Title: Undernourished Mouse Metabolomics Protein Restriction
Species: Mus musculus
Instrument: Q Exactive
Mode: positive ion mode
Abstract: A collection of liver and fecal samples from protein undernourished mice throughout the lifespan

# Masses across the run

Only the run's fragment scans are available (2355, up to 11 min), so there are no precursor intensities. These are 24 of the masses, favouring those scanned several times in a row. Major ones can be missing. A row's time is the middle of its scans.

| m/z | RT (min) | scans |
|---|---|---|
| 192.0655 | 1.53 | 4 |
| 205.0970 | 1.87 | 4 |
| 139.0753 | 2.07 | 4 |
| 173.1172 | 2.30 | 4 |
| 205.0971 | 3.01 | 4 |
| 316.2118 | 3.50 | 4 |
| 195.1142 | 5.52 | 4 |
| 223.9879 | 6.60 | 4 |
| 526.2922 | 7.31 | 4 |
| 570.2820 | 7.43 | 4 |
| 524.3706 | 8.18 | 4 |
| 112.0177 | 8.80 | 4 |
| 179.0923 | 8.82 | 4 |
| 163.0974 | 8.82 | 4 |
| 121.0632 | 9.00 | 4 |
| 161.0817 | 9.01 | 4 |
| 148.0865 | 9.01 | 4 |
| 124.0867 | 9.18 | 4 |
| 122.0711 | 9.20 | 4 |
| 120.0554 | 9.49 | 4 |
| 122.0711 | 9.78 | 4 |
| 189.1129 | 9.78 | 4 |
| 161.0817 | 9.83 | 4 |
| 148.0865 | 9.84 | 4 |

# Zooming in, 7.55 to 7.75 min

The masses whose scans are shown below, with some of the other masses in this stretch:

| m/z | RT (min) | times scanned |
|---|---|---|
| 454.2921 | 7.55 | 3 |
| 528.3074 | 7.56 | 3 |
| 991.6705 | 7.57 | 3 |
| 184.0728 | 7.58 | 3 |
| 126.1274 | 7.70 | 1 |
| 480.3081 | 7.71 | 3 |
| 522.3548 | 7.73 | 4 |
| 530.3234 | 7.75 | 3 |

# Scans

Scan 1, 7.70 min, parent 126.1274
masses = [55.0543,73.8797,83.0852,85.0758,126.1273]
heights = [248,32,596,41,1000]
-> Composition C8H16N+; not identified further.

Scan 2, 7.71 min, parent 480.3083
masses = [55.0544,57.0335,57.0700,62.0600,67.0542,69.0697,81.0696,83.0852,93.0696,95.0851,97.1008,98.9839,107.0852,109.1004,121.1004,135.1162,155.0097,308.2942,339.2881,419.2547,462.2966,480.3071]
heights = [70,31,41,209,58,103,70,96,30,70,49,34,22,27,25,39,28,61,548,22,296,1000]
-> Level 3: LPE 18:1 | C23H46NO7P | [M+H]+.

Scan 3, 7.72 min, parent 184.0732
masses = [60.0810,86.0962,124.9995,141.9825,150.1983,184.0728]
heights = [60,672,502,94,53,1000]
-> Composition C5H15NO4P+; not identified further. Possibly formed in the source.

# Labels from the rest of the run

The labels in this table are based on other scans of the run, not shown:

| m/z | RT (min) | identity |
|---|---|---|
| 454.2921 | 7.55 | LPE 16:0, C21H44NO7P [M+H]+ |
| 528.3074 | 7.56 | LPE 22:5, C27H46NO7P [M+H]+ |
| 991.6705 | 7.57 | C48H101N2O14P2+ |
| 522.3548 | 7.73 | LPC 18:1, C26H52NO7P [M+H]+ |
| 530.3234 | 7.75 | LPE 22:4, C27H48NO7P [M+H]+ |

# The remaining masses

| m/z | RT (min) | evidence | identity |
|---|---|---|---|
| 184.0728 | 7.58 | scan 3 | C5H15NO4P+ |
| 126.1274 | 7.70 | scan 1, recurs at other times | C8H16N+ (perhaps background, or a peak's tail) |
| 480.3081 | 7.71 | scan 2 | LPE 18:1, C23H46NO7P [M+H]+ |